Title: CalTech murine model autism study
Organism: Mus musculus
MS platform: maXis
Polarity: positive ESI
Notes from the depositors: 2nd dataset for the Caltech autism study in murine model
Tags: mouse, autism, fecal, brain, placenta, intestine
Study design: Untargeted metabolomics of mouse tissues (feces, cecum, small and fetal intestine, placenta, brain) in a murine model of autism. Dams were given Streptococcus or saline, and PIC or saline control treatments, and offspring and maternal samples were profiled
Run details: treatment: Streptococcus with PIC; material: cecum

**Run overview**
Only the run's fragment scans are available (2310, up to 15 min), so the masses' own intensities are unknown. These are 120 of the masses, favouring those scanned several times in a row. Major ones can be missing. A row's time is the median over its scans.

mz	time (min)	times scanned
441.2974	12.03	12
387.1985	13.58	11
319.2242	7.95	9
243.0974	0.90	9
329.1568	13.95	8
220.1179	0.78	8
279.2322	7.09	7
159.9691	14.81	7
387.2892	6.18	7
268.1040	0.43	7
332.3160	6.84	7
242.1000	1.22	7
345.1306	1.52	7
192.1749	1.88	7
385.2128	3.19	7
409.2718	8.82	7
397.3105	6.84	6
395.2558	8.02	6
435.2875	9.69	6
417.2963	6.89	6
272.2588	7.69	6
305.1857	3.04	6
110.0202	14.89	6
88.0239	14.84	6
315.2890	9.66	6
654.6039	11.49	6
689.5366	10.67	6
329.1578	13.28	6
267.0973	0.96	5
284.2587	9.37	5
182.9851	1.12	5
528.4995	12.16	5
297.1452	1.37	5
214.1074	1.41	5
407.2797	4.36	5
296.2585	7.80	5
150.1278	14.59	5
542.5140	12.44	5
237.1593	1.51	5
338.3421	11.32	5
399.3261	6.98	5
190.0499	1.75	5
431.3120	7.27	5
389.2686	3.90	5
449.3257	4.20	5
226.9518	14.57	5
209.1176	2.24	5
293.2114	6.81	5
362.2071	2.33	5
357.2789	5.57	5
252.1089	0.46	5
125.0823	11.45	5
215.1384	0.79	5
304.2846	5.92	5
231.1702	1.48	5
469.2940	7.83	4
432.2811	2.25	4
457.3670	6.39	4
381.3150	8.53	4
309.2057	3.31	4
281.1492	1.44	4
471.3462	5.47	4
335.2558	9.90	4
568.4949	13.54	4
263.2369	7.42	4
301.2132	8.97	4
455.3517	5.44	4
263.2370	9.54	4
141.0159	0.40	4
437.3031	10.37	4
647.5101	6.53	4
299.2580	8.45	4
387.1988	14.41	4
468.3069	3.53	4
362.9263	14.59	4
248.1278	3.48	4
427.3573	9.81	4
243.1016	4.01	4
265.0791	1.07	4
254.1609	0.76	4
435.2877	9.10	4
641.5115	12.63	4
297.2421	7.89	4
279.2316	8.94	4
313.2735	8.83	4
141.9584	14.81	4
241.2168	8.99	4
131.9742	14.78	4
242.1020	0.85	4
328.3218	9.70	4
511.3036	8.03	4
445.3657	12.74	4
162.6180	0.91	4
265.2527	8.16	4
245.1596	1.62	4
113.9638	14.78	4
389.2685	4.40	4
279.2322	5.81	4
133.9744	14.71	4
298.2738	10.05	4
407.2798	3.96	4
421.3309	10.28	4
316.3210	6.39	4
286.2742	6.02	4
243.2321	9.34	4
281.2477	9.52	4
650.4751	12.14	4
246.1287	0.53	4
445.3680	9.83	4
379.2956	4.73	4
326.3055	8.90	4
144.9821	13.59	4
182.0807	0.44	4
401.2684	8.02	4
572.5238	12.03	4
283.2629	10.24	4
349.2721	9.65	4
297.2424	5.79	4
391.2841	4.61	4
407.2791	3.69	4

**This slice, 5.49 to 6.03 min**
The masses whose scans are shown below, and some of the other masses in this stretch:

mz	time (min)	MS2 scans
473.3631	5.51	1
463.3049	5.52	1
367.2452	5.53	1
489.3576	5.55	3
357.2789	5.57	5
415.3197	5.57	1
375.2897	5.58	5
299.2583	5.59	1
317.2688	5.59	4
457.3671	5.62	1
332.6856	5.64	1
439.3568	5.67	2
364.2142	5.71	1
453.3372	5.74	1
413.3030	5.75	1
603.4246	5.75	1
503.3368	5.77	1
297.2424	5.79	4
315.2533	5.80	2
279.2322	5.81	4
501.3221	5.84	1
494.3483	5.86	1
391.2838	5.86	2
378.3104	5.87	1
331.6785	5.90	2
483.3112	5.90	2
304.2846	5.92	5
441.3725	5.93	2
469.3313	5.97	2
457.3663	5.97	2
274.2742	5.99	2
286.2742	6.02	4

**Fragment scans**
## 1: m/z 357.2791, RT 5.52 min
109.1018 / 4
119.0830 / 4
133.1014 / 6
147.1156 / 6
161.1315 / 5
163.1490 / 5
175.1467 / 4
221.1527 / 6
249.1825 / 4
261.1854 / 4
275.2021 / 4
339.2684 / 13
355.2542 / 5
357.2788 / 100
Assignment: The ion is C24H37O2+. Estimated probability 1.00. Likely class: Steroids and steroid derivatives.

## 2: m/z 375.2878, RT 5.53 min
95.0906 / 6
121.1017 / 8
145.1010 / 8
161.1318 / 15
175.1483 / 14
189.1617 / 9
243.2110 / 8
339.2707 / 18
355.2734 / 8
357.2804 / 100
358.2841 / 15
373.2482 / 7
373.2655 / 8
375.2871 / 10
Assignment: The ion is C24H39O3+. Estimated probability 0.99. Likely class: Steroids and steroid derivatives.

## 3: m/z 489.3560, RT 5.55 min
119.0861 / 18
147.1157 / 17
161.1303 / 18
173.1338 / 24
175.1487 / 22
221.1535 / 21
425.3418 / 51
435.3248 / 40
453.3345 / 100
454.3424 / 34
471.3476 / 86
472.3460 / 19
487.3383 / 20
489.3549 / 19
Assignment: Fragments: 471.3476 C30H47O4+, 453.3345 C30H45O3+, 435.3248 C30H43O2+, 425.3418 C29H45O2+. The ion is C30H49O5+. Estimated probability 1.00.

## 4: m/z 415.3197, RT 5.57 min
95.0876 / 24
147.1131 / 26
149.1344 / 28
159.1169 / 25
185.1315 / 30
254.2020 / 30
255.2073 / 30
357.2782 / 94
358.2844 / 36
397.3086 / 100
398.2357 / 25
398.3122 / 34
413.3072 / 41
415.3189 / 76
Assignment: Fragments: 397.3086 C27H41O2+, 357.2782 C24H37O2+, 185.1315 C14H17+, 159.1169 C12H15+. The ion is C27H43O3+. Estimated probability 1.00.

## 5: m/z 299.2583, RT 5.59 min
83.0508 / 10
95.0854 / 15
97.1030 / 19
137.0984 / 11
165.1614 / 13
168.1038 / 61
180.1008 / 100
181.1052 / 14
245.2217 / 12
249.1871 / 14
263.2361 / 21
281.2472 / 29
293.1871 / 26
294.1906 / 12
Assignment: Peaks explained: 281.2472 C18H33O2+, 263.2361 C18H31O+, 95.0854 C7H11+. Best ion formula, uncertain: C18H35O3+. Much of the strong signal is not assigned to this ion.

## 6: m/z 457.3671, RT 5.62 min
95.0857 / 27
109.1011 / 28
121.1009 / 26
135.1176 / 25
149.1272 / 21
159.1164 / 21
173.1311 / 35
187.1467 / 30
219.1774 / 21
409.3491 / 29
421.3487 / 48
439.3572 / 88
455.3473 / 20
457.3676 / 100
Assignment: Assigned ions: 439.3572 C30H47O2+, 421.3487 C30H45O+, 409.3491 C29H45O+, 187.1467 C14H19+, 109.1011 C8H13+, 95.0857 C7H11+. The ion is C30H49O3+. Estimated probability 1.00.

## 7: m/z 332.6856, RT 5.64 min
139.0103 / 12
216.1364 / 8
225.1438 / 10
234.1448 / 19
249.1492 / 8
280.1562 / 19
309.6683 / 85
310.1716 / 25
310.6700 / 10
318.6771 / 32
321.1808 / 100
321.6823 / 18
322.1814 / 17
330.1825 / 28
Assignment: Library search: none. No formula scored well.

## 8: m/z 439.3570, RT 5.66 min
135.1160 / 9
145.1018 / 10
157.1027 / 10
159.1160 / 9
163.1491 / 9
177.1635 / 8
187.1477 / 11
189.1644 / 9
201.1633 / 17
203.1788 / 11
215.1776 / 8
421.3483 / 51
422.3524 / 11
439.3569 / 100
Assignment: Fragments: 421.3483 C30H45O+, 203.1788 C15H23+, 201.1633 C15H21+, 187.1477 C14H19+, 145.1018 C11H13+, 135.1160 C10H15+. The ion is C30H47O2+. Estimated probability 1.00.

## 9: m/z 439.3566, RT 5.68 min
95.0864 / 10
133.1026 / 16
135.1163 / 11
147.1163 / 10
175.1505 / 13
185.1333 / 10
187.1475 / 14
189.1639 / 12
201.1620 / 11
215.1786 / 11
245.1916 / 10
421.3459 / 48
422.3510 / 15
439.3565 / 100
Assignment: Fragments: 421.3459 C30H45O+, 189.1639 C14H21+, 187.1475 C14H19+. The ion is C30H47O2+. Estimated probability 0.99.

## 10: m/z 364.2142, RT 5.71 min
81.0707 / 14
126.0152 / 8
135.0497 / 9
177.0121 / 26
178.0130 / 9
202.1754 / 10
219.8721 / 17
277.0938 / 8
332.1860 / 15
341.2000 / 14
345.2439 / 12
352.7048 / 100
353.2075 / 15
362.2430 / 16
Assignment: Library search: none. No formula scored well. Fragments with one fitting formula: 81.0707 C6H9+.

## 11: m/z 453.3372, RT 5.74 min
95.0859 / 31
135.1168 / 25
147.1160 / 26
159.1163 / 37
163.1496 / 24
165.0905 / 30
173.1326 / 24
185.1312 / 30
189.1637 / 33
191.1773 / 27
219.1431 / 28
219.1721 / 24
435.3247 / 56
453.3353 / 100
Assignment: Peaks explained: 435.3247 C30H43O2+, 189.1637 C14H21+, 159.1163 C12H15+. The ion is C30H45O3+. Estimated probability 0.97.

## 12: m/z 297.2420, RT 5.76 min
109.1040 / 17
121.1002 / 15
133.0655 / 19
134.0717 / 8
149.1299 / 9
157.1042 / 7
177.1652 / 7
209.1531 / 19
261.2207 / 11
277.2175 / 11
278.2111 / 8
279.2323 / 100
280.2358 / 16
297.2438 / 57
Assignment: Assigned ions: 279.2323 C18H31O2+, 261.2207 C18H29O+, 209.1531 C13H21O2+, 177.1652 C13H21+, 133.0655 C9H9O+, 121.1002 C9H13+. The ion is C18H33O3+. Estimated probability 1.00.

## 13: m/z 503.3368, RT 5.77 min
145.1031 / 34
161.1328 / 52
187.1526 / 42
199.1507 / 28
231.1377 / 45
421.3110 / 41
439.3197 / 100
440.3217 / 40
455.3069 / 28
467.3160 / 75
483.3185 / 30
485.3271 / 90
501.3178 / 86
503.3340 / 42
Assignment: Fragment formulas: 485.3271 C30H45O5+, 467.3160 C30H43O4+, 439.3197 C29H43O3+, 161.1328 C12H17+. The ion is C30H47O6+. Estimated probability 0.97.

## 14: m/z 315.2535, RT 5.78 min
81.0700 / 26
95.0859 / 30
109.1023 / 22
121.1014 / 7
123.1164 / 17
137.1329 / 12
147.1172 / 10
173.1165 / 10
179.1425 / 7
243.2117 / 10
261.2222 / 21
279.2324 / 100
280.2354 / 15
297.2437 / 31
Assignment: The ion is C18H35O4+. Estimated probability 1.00.

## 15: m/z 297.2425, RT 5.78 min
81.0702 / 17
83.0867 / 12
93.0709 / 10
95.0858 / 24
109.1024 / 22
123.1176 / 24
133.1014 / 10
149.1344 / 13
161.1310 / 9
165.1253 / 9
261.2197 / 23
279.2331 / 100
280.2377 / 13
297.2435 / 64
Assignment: Fragment formulas: 279.2331 C18H31O2+, 95.0858 C7H11+. The ion is C18H33O3+. Estimated probability 1.00.

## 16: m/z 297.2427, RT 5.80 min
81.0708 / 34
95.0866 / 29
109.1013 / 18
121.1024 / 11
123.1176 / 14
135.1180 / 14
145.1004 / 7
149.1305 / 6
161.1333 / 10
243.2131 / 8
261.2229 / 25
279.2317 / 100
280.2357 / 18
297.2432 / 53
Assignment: Assigned ions: 279.2317 C18H31O2+, 81.0708 C6H9+. The ion is C18H33O3+. Estimated probability 1.00.

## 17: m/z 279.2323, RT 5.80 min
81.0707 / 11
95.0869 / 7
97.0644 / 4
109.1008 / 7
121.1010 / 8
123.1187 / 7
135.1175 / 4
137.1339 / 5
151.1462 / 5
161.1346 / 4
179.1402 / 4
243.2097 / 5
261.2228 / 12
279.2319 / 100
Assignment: Fragments: 261.2228 C18H29O+, 81.0707 C6H9+. The ion is C18H31O2+. Estimated probability 1.00.

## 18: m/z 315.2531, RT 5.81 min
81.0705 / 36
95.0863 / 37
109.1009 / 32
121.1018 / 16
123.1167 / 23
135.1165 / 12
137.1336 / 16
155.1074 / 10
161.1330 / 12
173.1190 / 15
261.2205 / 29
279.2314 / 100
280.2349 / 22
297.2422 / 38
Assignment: Assigned product ions: 297.2422 C18H33O3+, 279.2314 C18H31O2+, 261.2205 C18H29O+, 109.1009 C8H13+, 95.0863 C7H11+, 81.0705 C6H9+. The ion is C18H35O4+. Estimated probability 1.00.

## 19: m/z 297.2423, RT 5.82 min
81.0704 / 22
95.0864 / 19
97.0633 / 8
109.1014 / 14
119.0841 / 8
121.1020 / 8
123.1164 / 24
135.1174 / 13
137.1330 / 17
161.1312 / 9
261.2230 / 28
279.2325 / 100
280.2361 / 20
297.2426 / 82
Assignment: Fragment formulas: 279.2325 C18H31O2+, 261.2230 C18H29O+. The ion is C18H33O3+. Estimated probability 1.00.

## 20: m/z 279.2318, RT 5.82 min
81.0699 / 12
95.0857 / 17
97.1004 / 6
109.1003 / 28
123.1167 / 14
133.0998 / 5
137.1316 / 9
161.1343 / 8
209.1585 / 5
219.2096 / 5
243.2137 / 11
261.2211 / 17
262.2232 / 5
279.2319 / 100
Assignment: Assigned ions: 261.2211 C18H29O+, 137.1316 C10H17+, 123.1167 C9H15+, 109.1003 C8H13+, 95.0857 C7H11+, 81.0699 C6H9+. The ion is C18H31O2+. Estimated probability 1.00. Likely class: Fatty Acyls.

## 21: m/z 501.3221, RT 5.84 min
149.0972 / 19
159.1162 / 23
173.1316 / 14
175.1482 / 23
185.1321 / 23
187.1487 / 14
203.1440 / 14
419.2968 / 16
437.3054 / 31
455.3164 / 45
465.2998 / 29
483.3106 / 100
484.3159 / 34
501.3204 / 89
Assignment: The ion is C30H45O6+. Estimated probability 1.00.

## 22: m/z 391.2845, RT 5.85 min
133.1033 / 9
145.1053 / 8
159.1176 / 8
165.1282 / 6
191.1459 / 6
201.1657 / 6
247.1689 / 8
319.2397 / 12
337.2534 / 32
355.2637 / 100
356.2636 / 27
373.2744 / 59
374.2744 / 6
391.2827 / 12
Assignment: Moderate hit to 3a,7k-chenodeoxy-cholic-acid, CC(CCC(=O)O)C1CCC2C3C(=O)CC4CC(O)CCC4(C)C3CCC12C; C24H38O4 as [M+H]+. The formula is firmer than the structure.

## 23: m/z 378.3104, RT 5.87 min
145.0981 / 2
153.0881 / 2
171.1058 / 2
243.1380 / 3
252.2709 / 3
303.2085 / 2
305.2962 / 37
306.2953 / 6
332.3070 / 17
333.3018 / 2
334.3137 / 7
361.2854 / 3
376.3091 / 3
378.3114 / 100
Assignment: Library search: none. Candidate ion formulas, none certain: C22H40N3O2+, score 0.90. The first would be C22H39N3O2 as [M+H]+. Assuming C22H40N3O2+: assigned product ions: 361.2854 C22H37N2O2+, 332.3070 C21H38N3+, 305.2962 C20H37N2+. Precursor loses CH2O2 to 332.3070.

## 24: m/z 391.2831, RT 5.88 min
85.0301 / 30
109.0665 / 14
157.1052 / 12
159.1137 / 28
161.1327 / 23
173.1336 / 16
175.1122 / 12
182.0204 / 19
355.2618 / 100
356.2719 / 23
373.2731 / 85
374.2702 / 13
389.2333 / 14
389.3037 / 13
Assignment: Assigned product ions: 373.2731 C24H37O3+, 355.2618 C24H35O2+. The ion is C24H39O4+. Estimated probability 1.00.

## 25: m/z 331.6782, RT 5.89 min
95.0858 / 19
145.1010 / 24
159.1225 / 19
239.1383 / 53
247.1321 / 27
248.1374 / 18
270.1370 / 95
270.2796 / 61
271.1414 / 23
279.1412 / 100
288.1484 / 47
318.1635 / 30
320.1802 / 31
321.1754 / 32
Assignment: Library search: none. No formula scored well. Fragments with one fitting formula: 95.0858 C7H11+.

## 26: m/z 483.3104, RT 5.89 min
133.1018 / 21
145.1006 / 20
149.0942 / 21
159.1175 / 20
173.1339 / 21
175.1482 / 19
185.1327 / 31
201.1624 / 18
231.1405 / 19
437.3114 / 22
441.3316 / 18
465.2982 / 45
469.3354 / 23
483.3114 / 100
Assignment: Best ion formula, uncertain: C30H43O5+. Another ion of the same compound would help confirm this. Estimated probability 0.79.

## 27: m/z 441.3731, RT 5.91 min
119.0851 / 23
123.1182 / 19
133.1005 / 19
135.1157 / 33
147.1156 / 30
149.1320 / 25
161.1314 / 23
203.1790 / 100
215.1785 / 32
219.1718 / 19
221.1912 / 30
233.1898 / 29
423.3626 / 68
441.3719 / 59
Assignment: Fragments: 423.3626 C30H47O+, 203.1790 C15H23+, 135.1157 C10H15+. The ion is C30H49O2+. Estimated probability 1.00.

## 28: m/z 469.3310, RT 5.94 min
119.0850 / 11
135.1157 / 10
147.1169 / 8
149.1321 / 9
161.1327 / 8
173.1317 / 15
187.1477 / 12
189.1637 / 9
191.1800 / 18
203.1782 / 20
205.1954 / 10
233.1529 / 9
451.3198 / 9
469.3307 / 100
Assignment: Assigned ions: 203.1782 C15H23+, 191.1800 C14H23+, 187.1477 C14H19+, 173.1317 C13H17+. The ion is C30H45O4+. Estimated probability 0.99. Likely class: Prenol lipids.

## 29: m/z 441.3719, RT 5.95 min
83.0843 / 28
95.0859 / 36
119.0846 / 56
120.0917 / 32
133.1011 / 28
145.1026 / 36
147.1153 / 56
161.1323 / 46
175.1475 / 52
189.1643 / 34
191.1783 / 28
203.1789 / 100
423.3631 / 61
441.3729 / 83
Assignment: Peaks explained: 423.3631 C30H47O+, 203.1789 C15H23+, 119.0846 C9H11+. The ion is C30H49O2+.

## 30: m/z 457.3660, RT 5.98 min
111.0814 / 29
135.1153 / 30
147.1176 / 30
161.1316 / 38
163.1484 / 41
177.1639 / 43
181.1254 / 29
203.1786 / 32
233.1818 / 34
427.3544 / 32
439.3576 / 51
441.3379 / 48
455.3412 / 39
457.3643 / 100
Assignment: Peaks explained: 441.3379 C29H45O3+, 439.3576 C30H47O2+, 427.3544 C29H47O2+, 177.1639 C13H21+, 163.1484 C12H19+, 161.1316 C12H17+. The ion is C30H49O3+. Estimated probability 0.99.

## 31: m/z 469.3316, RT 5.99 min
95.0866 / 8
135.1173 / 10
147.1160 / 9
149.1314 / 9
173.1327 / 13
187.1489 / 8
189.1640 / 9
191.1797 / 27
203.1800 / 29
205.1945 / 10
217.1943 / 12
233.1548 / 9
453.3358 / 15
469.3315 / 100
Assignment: Assigned ions: 203.1800 C15H23+, 191.1797 C14H23+. The ion is C30H45O4+. Estimated probability 1.00. Likely class: Prenol lipids.

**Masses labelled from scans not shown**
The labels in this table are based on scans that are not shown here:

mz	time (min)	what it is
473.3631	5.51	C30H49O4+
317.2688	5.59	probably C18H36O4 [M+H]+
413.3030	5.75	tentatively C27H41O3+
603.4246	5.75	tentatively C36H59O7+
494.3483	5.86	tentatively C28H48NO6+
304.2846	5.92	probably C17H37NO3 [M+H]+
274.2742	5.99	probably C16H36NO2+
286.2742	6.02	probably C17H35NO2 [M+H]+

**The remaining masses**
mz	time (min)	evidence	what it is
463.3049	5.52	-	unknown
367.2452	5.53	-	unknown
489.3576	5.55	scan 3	C30H49O5+
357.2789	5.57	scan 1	C24H37O2+
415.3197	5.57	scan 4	C27H43O3+
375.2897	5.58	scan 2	C24H39O3+
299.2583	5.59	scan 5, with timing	probably [M+H-H2O]+ of the molecule that gives 317.2688 (C18H36O4)
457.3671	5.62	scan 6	C30H49O3+
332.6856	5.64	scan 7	unknown
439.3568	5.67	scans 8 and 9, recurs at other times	C30H47O2+ (perhaps background, or a peak's tail)
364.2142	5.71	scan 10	unknown
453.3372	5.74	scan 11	C30H45O3+
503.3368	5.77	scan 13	C30H47O6+
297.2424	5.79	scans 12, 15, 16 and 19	C18H33O3+
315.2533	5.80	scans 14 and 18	C18H35O4+
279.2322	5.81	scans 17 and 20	C18H31O2+
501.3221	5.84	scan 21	C30H45O6+
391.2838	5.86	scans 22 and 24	tentatively 3a,7k-chenodeoxy-cholic-acid or an isomer, C24H38O4 [M+H]+
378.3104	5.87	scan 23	unknown
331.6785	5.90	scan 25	unknown
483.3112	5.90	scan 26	tentatively C30H43O5+
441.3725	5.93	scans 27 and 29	C30H49O2+
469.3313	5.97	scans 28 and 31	C30H45O4+
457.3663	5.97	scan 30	C30H49O3+

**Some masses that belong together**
- At 5.59 min, 2 masses probably come from one molecule, C18H36O4: 317.2688 [M+H]+ and 299.2583 [M+H-H2O]+.